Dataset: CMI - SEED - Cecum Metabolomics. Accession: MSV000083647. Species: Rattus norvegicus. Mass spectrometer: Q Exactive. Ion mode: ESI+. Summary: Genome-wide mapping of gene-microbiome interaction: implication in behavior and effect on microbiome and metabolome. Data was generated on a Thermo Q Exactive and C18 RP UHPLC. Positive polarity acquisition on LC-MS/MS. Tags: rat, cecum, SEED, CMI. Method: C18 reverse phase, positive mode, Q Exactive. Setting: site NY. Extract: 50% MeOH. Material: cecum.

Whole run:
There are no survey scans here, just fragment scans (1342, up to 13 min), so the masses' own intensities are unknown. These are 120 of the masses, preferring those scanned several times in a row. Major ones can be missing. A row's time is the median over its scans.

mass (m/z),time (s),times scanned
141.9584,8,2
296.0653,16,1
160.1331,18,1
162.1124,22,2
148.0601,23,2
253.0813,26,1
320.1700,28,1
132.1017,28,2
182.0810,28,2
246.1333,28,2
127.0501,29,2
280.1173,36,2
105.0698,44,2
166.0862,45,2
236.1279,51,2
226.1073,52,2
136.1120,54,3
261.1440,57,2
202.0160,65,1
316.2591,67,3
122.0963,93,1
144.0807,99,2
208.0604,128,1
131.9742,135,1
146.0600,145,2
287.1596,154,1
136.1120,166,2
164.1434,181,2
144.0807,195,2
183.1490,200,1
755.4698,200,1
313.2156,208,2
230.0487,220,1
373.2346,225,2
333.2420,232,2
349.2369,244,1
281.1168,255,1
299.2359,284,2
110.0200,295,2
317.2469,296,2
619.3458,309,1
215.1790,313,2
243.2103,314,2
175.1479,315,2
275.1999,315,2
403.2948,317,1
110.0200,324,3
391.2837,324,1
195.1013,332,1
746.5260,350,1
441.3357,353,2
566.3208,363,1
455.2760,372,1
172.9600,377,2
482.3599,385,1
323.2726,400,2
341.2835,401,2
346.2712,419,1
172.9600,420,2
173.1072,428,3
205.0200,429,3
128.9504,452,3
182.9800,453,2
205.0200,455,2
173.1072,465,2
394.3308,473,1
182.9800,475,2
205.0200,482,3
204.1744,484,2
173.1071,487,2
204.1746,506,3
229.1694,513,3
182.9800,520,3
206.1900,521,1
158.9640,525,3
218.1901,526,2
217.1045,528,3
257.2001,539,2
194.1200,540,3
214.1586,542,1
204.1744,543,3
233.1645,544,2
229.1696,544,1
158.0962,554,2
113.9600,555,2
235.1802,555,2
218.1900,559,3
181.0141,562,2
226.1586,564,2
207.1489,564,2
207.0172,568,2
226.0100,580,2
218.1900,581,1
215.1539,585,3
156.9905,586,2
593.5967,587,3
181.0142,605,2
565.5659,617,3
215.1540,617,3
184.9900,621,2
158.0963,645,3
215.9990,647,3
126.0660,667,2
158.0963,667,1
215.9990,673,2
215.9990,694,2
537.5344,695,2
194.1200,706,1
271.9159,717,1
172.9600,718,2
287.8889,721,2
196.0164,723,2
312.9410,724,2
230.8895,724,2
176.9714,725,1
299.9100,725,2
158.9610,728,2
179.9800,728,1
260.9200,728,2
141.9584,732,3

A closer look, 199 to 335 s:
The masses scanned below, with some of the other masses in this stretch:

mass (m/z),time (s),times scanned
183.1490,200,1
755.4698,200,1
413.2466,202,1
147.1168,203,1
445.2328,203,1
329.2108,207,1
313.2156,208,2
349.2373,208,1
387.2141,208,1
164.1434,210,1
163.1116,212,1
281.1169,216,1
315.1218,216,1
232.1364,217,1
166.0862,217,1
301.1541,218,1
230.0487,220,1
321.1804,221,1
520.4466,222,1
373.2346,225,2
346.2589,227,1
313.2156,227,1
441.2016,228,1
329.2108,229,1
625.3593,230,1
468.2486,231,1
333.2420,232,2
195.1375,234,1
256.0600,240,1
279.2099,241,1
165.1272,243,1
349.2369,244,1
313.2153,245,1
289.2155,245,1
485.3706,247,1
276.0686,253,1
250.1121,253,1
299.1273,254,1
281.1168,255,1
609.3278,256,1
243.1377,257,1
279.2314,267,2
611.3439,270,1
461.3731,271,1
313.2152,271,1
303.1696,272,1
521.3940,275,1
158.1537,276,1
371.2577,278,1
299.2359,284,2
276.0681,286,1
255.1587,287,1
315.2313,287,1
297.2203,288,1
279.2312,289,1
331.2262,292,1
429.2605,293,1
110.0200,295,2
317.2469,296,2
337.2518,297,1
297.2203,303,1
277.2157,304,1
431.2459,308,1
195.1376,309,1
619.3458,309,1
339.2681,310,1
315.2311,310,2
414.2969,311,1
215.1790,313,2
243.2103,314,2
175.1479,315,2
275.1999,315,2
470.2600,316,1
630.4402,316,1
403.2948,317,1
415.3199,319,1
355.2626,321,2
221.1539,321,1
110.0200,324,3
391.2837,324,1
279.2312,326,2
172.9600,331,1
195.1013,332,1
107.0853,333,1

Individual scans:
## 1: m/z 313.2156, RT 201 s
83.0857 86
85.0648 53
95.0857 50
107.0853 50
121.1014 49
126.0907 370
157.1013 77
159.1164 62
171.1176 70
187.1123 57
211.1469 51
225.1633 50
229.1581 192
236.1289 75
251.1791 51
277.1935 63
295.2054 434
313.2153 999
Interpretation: Fragment formulas: 295.2054 C21H27O+, 229.1581 C16H21O+. Ion formula C21H29O2+; adduct and structure open.

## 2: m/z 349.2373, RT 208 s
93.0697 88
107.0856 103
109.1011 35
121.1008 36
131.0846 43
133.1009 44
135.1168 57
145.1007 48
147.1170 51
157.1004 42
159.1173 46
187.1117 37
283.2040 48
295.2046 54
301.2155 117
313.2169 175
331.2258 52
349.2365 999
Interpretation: Neutral losses: H2O to 331.2258, 2 H2O to 313.2169, 3 H2O to 295.2046. Fragments: 313.2169 C21H29O2+, 301.2155 C20H29O2+. Tentatively Alfadolone, CC12CC(=O)C3C(CCC4CC(O)CCC43C)C1CCC2C(=O)CO (C21H32O4, [M+H]+).
Candidates for C21H32O4 [M+H]+, with the chance of each: Alfadolone, CC12CC(=O)C3C(CCC4CC(O)CCC43C)C1CCC2C(=O)CO 0.60; CC(=O)C1(O)CCC2C3CCC4CC(O)CCC4(C)C3C(=O)CC21C 0.07; CC12CCCCC1CCC1C2C2CC3(C(O)O2)C(C(=O)CO)CCC13 0.05; CC12CCC(O)CC1CCC1C2C(=O)CC2(C)C1CCC(=O)C2(C)O 0.04; something else 0.24

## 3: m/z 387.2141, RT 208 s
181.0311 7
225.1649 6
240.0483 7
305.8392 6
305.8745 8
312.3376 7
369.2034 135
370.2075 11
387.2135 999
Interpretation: Neutral losses: H2O to 369.2034. Ion formula probably C21H32NaO5+.
Candidates for C21H32O5 [M+Na]+, with the chance of each: CCC=CCC(O)C=CC1C(O)CC2OC(=CCCCCC(=O)O)CC21 0.09; BCA 2, CC(=CCCC(C)C1=CCC(C)(O)C1CC1=C(O)C(O)CCC1=O)CO 0.04; something else 0.87

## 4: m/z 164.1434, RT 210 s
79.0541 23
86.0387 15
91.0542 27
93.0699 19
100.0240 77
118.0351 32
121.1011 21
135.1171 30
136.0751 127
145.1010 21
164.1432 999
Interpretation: Ion formula C11H18N+; adduct and structure open. A better scan would help confirm this.

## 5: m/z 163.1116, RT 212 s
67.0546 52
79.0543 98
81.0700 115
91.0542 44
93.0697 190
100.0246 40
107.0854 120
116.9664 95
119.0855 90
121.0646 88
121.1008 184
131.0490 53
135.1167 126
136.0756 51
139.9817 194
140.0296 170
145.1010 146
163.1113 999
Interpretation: Neutral losses: H2O to 145.1010, CO to 135.1167, C2H2O to 121.1008, C3H6 to 121.0646. Assigned ions: 121.1008 C9H13+, 93.0697 C7H9+. Ion formula C11H15O+; adduct and structure open. Possibly formed in the source.

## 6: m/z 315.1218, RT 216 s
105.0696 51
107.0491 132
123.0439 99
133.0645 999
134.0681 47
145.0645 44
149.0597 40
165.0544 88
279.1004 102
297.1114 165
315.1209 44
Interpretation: Neutral losses: H2O to 297.1114, 2 H2O to 279.1004. Assigned ions: 297.1114 C18H17O4+, 279.1004 C18H15O3+, 165.0544 C9H9O3+, 133.0645 C9H9O+, 123.0439 C7H7O2+, 107.0491 C7H7O+. Likely formula C18H18O5 ([M+H]+, ion C18H19O5+). Likely class: Furanoid lignans.
Candidates for C18H18O5 [M+H]+, with the chance of each: 5-Hydroxyenterolactone, O=C1OCC(Cc2cccc(O)c2)C1Cc1cc(O)cc(O)c1 0.26; 4'-Hydroxyenterolactone, O=C1OCC(Cc2ccc(O)c(O)c2)C1Cc1cccc(O)c1 0.10; 4-Hydroxyenterolactone, O=C1OCC(Cc2cccc(O)c2)C1Cc1ccc(O)c(O)c1 0.08; 6'-Hydroxyenterolactone, O=C1OCC(Cc2cc(O)ccc2O)C1Cc1cccc(O)c1 0.04; 6-Hydroxyenterolactone, O=C1OCC(Cc2cccc(O)c2)C1Cc1cc(O)ccc1O 0.04; something else 0.48

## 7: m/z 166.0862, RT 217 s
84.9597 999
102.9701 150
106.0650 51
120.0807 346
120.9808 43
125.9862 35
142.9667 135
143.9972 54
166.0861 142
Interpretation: Neutral losses: CH2O2 to 120.0807. Assigned ions: 120.0807 C8H10N+, 106.0650 C7H8N+. Ion formula C9H12NO2+; adduct and structure open. Some main peaks are unassigned, so the spectrum may be mixed.

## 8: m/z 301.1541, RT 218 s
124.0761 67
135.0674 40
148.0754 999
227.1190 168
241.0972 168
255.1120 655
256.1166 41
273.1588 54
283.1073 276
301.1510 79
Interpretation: Neutral losses: C2H6O to 255.1120. Ion formula C17H21N2O3+; adduct and structure open. A better scan would help confirm this.

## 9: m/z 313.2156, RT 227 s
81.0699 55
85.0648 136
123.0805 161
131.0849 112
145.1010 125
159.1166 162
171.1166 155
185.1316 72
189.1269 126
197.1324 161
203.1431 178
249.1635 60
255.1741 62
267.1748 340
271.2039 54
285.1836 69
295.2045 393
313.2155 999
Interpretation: Peaks explained: 295.2045 C21H27O+, 267.1748 C19H23O+, 203.1431 C14H19O+. Ion formula C21H29O2+; adduct and structure open.

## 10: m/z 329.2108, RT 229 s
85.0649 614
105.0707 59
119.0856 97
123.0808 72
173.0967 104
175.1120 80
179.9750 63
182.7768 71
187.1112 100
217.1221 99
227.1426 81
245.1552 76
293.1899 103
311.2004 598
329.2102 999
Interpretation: Fragments: 311.2004 C21H27O2+, 293.1899 C21H25O+, 217.1221 C14H17O2+, 187.1112 C13H15O+, 173.0967 C12H13O+, 85.0649 C5H9O+. Ion formula C21H29O3+; adduct and structure open. Likely class: Steroids and steroid derivatives.

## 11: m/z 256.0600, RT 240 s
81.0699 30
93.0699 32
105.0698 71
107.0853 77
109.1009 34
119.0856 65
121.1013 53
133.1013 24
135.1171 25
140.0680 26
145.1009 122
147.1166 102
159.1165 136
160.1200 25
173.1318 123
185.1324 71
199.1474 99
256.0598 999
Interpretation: Fragments with one fitting formula: 93.0699 C7H9+, 81.0699 C6H9+.

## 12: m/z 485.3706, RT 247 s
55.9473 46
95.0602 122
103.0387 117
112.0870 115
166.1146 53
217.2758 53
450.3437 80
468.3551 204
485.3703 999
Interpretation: Ion formula C28H50N2NaO3+; adduct and structure open. Another ion of the same compound would help confirm this.

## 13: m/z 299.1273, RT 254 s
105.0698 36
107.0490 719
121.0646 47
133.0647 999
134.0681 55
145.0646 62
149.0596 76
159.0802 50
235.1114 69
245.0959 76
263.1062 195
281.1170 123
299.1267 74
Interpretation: [M+H]+, C18H18O4, O=C1OCC(Cc2cccc(O)c2)C1Cc1cccc(O)c1, Enterolactone [level 2]. Class: Lignans, neolignans and related compounds > Furanoid lignans.

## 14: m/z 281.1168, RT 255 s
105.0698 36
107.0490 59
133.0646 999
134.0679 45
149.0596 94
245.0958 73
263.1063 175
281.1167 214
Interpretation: Elutes with scan 13, and the two masses fit one molecule, C18H18O4, as [M+H]+ there and [M+H-H2O]+ here. So this ion is probably C18H17O3+.

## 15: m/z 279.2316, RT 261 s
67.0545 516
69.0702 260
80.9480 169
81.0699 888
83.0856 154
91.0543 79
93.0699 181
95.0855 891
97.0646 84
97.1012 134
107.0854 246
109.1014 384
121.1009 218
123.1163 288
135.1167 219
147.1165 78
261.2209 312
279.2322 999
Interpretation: Assigned product ions: 95.0855 C7H11+, 81.0699 C6H9+. Ion formula C18H31O2+; adduct and structure open. Likely class: Fatty Acyls.

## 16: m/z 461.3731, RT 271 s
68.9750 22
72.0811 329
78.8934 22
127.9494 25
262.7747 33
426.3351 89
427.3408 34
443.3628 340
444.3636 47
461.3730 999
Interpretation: Neutral losses: H2O to 443.3628, H2O + NH3 to 426.3351. Peaks explained: 443.3628 C28H47N2O2+, 426.3351 C28H44NO2+, 72.0811 C4H10N+. Likely formula C28H48N2O3 ([M+H]+, ion C28H49N2O3+). Likely class: Steroids and steroid derivatives.
Candidates for C28H48N2O3 [M+H]+, with the chance of each: CC(=CCC(=O)NCCCCN)C1CCC2C3C(O)CC4CC(O)CCC4(C)C3CCC12C (in silico) 0.08; CC(CCC(=O)NCCCCN)C1CCC2C3CCC4CC(=O)CCC4(C)C3CC(O)C12C (in silico) 0.03; something else 0.89

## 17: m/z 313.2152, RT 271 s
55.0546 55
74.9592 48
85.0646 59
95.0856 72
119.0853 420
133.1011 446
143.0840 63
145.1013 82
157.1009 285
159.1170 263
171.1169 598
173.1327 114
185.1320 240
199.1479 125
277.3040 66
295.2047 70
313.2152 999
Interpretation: Assigned product ions: 171.1169 C13H15+, 157.1009 C12H13+, 133.1011 C10H13+, 119.0853 C9H11+. Ion formula C21H29O2+; adduct and structure open.

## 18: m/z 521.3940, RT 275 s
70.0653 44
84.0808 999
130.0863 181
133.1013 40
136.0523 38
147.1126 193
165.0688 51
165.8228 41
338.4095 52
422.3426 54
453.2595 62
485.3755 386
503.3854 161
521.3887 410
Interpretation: Peaks explained: 147.1126 C6H15N2O2+, 84.0808 C5H10N+. Likely formula C30H52N2O5 ([M+H]+, ion C30H53N2O5+). Likely class: Steroids and steroid derivatives.
Candidates for C30H52N2O5 [M+H]+, with the chance of each: Lys-CDCA, CC(CCC(=O)NC(CCCCN)C(=O)O)C1CCC2C3C(O)CC4CC(O)CCC4(C)C3CCC12C 0.05; CC(CCC(=O)NCCCCC(N)C(=O)O)C1CCC2C3C(O)CC4CC(O)CCC4(C)C3CCC12C (in silico) 0.04; CC(CCC(=O)NCCCCC(N)C(=O)O)C1CCC2C3CCC4CC(O)CCC4(C)C3CC(O)C12C 0.04; CC(CCC(=O)NCCCCC(N)C(=O)O)C1CCC2C3CC(O)C4CC(O)CCC4(C)C3CCC12C (in silico) 0.04; something else 0.83

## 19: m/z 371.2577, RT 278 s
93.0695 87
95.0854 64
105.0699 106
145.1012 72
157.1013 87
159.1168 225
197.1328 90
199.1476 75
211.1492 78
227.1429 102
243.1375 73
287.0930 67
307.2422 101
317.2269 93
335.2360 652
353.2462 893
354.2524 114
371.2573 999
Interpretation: Assigned product ions: 353.2462 C24H33O2+, 335.2360 C24H31O+, 307.2422 C23H31+, 227.1429 C16H19O+, 159.1168 C12H15+, 105.0699 C8H9+. Level 3: related to the [M+H-H2O]+ ion of 12-Ketolithocholic acid, CC(CCC(=O)O)C1CCC2C3CCC4CC(O)CCC4(C)C3CC(=O)C12C, with -H2 (-2.0157 Da). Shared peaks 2, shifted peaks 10. That gives C24H35O3+. Treat the relationship as a lead only.

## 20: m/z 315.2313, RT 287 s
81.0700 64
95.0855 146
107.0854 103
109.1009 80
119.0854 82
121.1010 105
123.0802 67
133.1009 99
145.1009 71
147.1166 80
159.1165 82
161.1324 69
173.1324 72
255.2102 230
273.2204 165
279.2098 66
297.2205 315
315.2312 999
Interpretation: Peaks explained: 297.2205 C21H29O+, 273.2204 C19H29O+, 255.2102 C19H27+, 121.1010 C9H13+, 107.0854 C8H11+, 95.0855 C7H11+. Ion formula C21H31O2+; adduct and structure open. Likely class: Steroids and steroid derivatives.
Candidates, with the chance of each: 5beta-pregn-11-ene-3,20-dione, CC(=O)C1CCC2C3CCC4CC(=O)CCC4(C)C3C=CC12C as [M+H]+ 0.37; 5beta-dihydrodeoxycorticosterone, CC12CCC(=O)CC1CCC1C2CCC2(C)C(C(=O)CO)CCC12 as [M+H-H2O]+ 0.04; something else 0.59

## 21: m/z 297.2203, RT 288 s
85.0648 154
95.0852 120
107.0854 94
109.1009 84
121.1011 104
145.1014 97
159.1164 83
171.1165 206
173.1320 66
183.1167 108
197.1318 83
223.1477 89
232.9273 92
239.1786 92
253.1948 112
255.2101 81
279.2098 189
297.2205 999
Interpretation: Fragment formulas: 279.2098 C21H27+, 253.1948 C19H25+, 183.1167 C14H15+, 171.1165 C13H15+, 95.0852 C7H11+, 85.0648 C5H9O+. Ion formula C21H29O+; adduct and structure open. Likely class: Steroids and steroid derivatives.

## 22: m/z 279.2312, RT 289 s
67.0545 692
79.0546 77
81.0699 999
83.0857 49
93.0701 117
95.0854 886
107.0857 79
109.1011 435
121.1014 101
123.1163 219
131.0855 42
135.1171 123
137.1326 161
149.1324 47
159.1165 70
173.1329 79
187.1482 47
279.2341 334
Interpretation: Ion formula C18H31O2+; adduct and structure open. Likely class: Fatty Acyls.

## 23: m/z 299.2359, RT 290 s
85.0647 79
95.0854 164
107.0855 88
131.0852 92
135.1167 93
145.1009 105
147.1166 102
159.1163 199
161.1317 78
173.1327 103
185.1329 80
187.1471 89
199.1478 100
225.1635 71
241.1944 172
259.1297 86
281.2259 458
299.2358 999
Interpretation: Peaks explained: 281.2259 C21H29+, 241.1944 C18H25+, 173.1327 C13H17+, 159.1163 C12H15+, 145.1009 C11H13+, 95.0854 C7H11+. Ion formula C21H31O+; adduct and structure open. Likely class: Steroids and steroid derivatives.

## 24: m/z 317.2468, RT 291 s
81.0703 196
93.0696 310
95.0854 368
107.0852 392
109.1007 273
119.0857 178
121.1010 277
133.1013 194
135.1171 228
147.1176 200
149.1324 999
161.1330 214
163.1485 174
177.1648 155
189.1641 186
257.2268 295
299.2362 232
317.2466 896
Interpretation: Ion formula C21H33O2+; adduct and structure open.

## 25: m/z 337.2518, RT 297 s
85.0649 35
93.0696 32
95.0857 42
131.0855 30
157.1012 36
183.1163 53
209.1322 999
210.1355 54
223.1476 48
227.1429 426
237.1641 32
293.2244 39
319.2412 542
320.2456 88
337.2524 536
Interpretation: Fragment formulas: 319.2412 C24H31+, 227.1429 C16H19O+, 223.1476 C17H19+, 209.1322 C16H17+, 183.1163 C14H15+, 95.0857 C7H11+. Ion formula probably C24H33O+.

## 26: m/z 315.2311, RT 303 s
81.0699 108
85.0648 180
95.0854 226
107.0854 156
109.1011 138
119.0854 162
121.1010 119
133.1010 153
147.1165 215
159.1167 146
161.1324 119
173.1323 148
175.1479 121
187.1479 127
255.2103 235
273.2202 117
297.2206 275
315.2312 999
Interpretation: Assigned product ions: 297.2206 C21H29O+, 255.2103 C19H27+, 147.1165 C11H15+, 95.0854 C7H11+. Ion formula C21H31O2+; adduct and structure open.

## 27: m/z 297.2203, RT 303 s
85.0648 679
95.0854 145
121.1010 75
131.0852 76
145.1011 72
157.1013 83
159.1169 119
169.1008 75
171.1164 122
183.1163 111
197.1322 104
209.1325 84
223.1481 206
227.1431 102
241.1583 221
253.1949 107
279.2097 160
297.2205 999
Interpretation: Assigned product ions: 241.1583 C17H21O+, 223.1481 C17H19+, 85.0648 C5H9O+. Ion formula C21H29O+; adduct and structure open. Likely class: Steroids and steroid derivatives.

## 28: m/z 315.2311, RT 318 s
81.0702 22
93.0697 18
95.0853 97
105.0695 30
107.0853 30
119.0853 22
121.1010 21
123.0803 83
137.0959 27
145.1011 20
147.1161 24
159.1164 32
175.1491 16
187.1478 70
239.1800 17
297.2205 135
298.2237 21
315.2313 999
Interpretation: Fragments: 297.2205 C21H29O+, 187.1478 C14H19+, 159.1164 C12H15+, 123.0803 C8H11O+, 107.0853 C8H11+, 95.0853 C7H11+. Likely formula C21H30O2 ([M+H]+, ion C21H31O2+). Likely class: Steroids and steroid derivatives.
Candidates for C21H30O2 [M+H]+, with the chance of each: CC(=O)C1=CCC2C3CCC4CC(O)CCC4(C)C3=CCC12C 0.16; CCC1=C2CCC3C4CCC(=O)C4(C)CCC3C2(C)CCC1=O 0.11; something else 0.73

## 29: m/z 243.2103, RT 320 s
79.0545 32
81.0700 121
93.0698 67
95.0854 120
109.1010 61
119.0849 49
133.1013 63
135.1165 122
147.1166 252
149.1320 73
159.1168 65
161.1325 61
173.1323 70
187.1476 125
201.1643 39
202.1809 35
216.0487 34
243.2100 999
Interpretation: Fragment formulas: 187.1476 C14H19+, 147.1166 C11H15+, 135.1165 C10H15+. Ion formula C18H27+; adduct and structure open.

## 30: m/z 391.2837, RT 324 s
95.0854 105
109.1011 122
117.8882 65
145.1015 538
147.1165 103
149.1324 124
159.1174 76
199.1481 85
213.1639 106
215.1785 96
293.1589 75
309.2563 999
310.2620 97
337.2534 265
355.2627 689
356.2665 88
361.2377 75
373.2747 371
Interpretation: Neutral losses: H4O2 (two waters) to 355.2627. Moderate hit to 12-Ketolithocholic acid, C1CC2CC(O)CCC2(C)C2CC(=O)C3(C)C(C(C)CCC(=O)O)CCC3C12; C24H38O4 as [M+H]+. The formula is firmer than the structure. (Lipids and lipid-like molecules > Steroids and steroid derivatives)

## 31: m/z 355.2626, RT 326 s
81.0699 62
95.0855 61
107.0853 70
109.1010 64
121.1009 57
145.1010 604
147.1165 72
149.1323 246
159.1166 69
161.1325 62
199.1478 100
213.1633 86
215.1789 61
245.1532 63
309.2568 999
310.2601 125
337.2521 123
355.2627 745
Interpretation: Elutes with scan 30, and the two masses fit one molecule, C24H38O4, as [M+H]+ there and [M+H-2H2O]+ here. That would make the ion C24H35O2+.

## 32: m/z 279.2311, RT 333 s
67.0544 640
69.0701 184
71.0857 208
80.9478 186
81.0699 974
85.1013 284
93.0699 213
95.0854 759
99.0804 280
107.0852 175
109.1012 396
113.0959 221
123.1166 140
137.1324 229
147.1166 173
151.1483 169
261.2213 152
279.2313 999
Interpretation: Assigned ions: 109.1012 C8H13+, 99.0804 C6H11O+, 95.0854 C7H11+, 85.1013 C6H13+, 81.0699 C6H9+, 67.0544 C5H7+. Ion formula C18H31O2+; adduct and structure open. Likely class: Fatty Acyls.

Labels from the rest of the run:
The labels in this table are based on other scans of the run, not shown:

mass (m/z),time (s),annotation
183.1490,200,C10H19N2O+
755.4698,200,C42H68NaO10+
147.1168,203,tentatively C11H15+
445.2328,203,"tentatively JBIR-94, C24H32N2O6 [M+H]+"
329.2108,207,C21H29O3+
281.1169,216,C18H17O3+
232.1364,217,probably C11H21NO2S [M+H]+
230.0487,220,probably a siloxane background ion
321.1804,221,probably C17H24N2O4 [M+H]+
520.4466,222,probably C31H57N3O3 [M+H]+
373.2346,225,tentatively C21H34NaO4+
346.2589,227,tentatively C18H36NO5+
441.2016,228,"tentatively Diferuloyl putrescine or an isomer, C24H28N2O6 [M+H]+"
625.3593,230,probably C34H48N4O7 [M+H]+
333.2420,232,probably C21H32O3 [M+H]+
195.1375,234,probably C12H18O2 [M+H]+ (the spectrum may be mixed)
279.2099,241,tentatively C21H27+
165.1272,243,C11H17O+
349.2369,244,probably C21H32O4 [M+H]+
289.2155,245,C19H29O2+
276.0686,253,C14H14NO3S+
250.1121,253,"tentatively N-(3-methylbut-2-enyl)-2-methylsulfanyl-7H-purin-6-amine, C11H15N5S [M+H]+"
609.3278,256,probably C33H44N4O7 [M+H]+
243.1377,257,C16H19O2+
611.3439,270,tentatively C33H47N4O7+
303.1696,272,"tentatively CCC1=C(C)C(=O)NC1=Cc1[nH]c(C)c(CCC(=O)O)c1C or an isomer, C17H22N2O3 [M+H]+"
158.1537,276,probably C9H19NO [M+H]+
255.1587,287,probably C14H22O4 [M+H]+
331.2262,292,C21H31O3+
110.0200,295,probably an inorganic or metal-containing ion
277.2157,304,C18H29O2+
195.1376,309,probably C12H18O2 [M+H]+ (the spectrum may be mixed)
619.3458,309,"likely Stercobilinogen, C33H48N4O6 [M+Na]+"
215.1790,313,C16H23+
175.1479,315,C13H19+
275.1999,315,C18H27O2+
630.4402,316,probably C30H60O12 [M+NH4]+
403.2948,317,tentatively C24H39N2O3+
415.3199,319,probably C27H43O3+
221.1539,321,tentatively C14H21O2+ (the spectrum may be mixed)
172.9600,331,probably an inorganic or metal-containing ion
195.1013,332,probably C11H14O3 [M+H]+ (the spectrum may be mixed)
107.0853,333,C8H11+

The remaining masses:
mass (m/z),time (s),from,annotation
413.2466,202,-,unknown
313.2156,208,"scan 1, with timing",probably [M+H-2H2O]+ of the molecule that gives 349.2373 (tentatively Alfadolone)
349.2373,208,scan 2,"tentatively Alfadolone, C21H32O4 [M+H]+"
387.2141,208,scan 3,tentatively C21H32NaO5+
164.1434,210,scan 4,probably C11H18N+
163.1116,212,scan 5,C11H15O+
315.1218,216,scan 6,probably C18H18O5 [M+H]+
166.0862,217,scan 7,probably C9H12NO2+ (the spectrum may be mixed)
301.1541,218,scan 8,probably C17H21N2O3+
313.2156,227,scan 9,C21H29O2+
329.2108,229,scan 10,C21H29O3+
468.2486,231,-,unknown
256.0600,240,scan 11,unknown
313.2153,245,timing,probably [M+H-2H2O]+ of the molecule that gives 349.2369 (C21H32O4)
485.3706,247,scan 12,probably C28H50N2NaO3+
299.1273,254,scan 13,"putatively Enterolactone, C18H18O4 [M+H]+"
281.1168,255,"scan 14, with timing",probably [M+H-H2O]+ of the molecule that gives 299.1273 (putatively Enterolactone)
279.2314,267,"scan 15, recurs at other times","C18H31O2+ (perhaps background, or a peak's tail)"
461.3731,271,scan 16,probably C28H48N2O3 [M+H]+
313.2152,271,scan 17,C21H29O2+
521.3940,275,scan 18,probably C30H52N2O5 [M+H]+
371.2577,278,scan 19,C24H35O3+
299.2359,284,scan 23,C21H31O+
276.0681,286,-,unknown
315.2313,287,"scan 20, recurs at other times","C21H31O2+ (perhaps background, or a peak's tail)"
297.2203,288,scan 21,C21H29O+
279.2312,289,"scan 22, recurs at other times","C18H31O2+ (perhaps background, or a peak's tail)"
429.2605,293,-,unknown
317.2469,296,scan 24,C21H33O2+
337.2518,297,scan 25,tentatively C24H33O+
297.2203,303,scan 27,C21H29O+
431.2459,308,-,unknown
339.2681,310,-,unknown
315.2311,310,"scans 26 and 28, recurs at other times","probably C21H30O2 [M+H]+ (perhaps background, or a peak's tail)"
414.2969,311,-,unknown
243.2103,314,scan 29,C18H27+
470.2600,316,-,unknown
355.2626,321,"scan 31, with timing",probably [M+H-2H2O]+ of the molecule that gives 391.2837 (tentatively 12-Ketolithocholic acid or an isomer)
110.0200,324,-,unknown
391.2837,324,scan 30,"tentatively 12-Ketolithocholic acid or an isomer, C24H38O4 [M+H]+"
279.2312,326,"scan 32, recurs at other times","C18H31O2+ (perhaps background, or a peak's tail)"

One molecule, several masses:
- At 208 s, 2 masses probably come from one molecule, tentatively Alfadolone (C21H32O4): 349.2373 [M+H]+ and 313.2156 [M+H-2H2O]+.
- At 244 s, 2 masses probably come from one molecule, C21H32O4: 349.2369 [M+H]+ and 313.2153 [M+H-2H2O]+.
- At 254 s, 2 masses probably come from one molecule, putatively Enterolactone (C18H18O4): 299.1273 [M+H]+ and 281.1168 [M+H-H2O]+.
- At 324 s, 2 masses probably come from one molecule, tentatively 12-Ketolithocholic acid or an isomer (C24H38O4): 391.2837 [M+H]+ and 355.2626 [M+H-2H2O]+.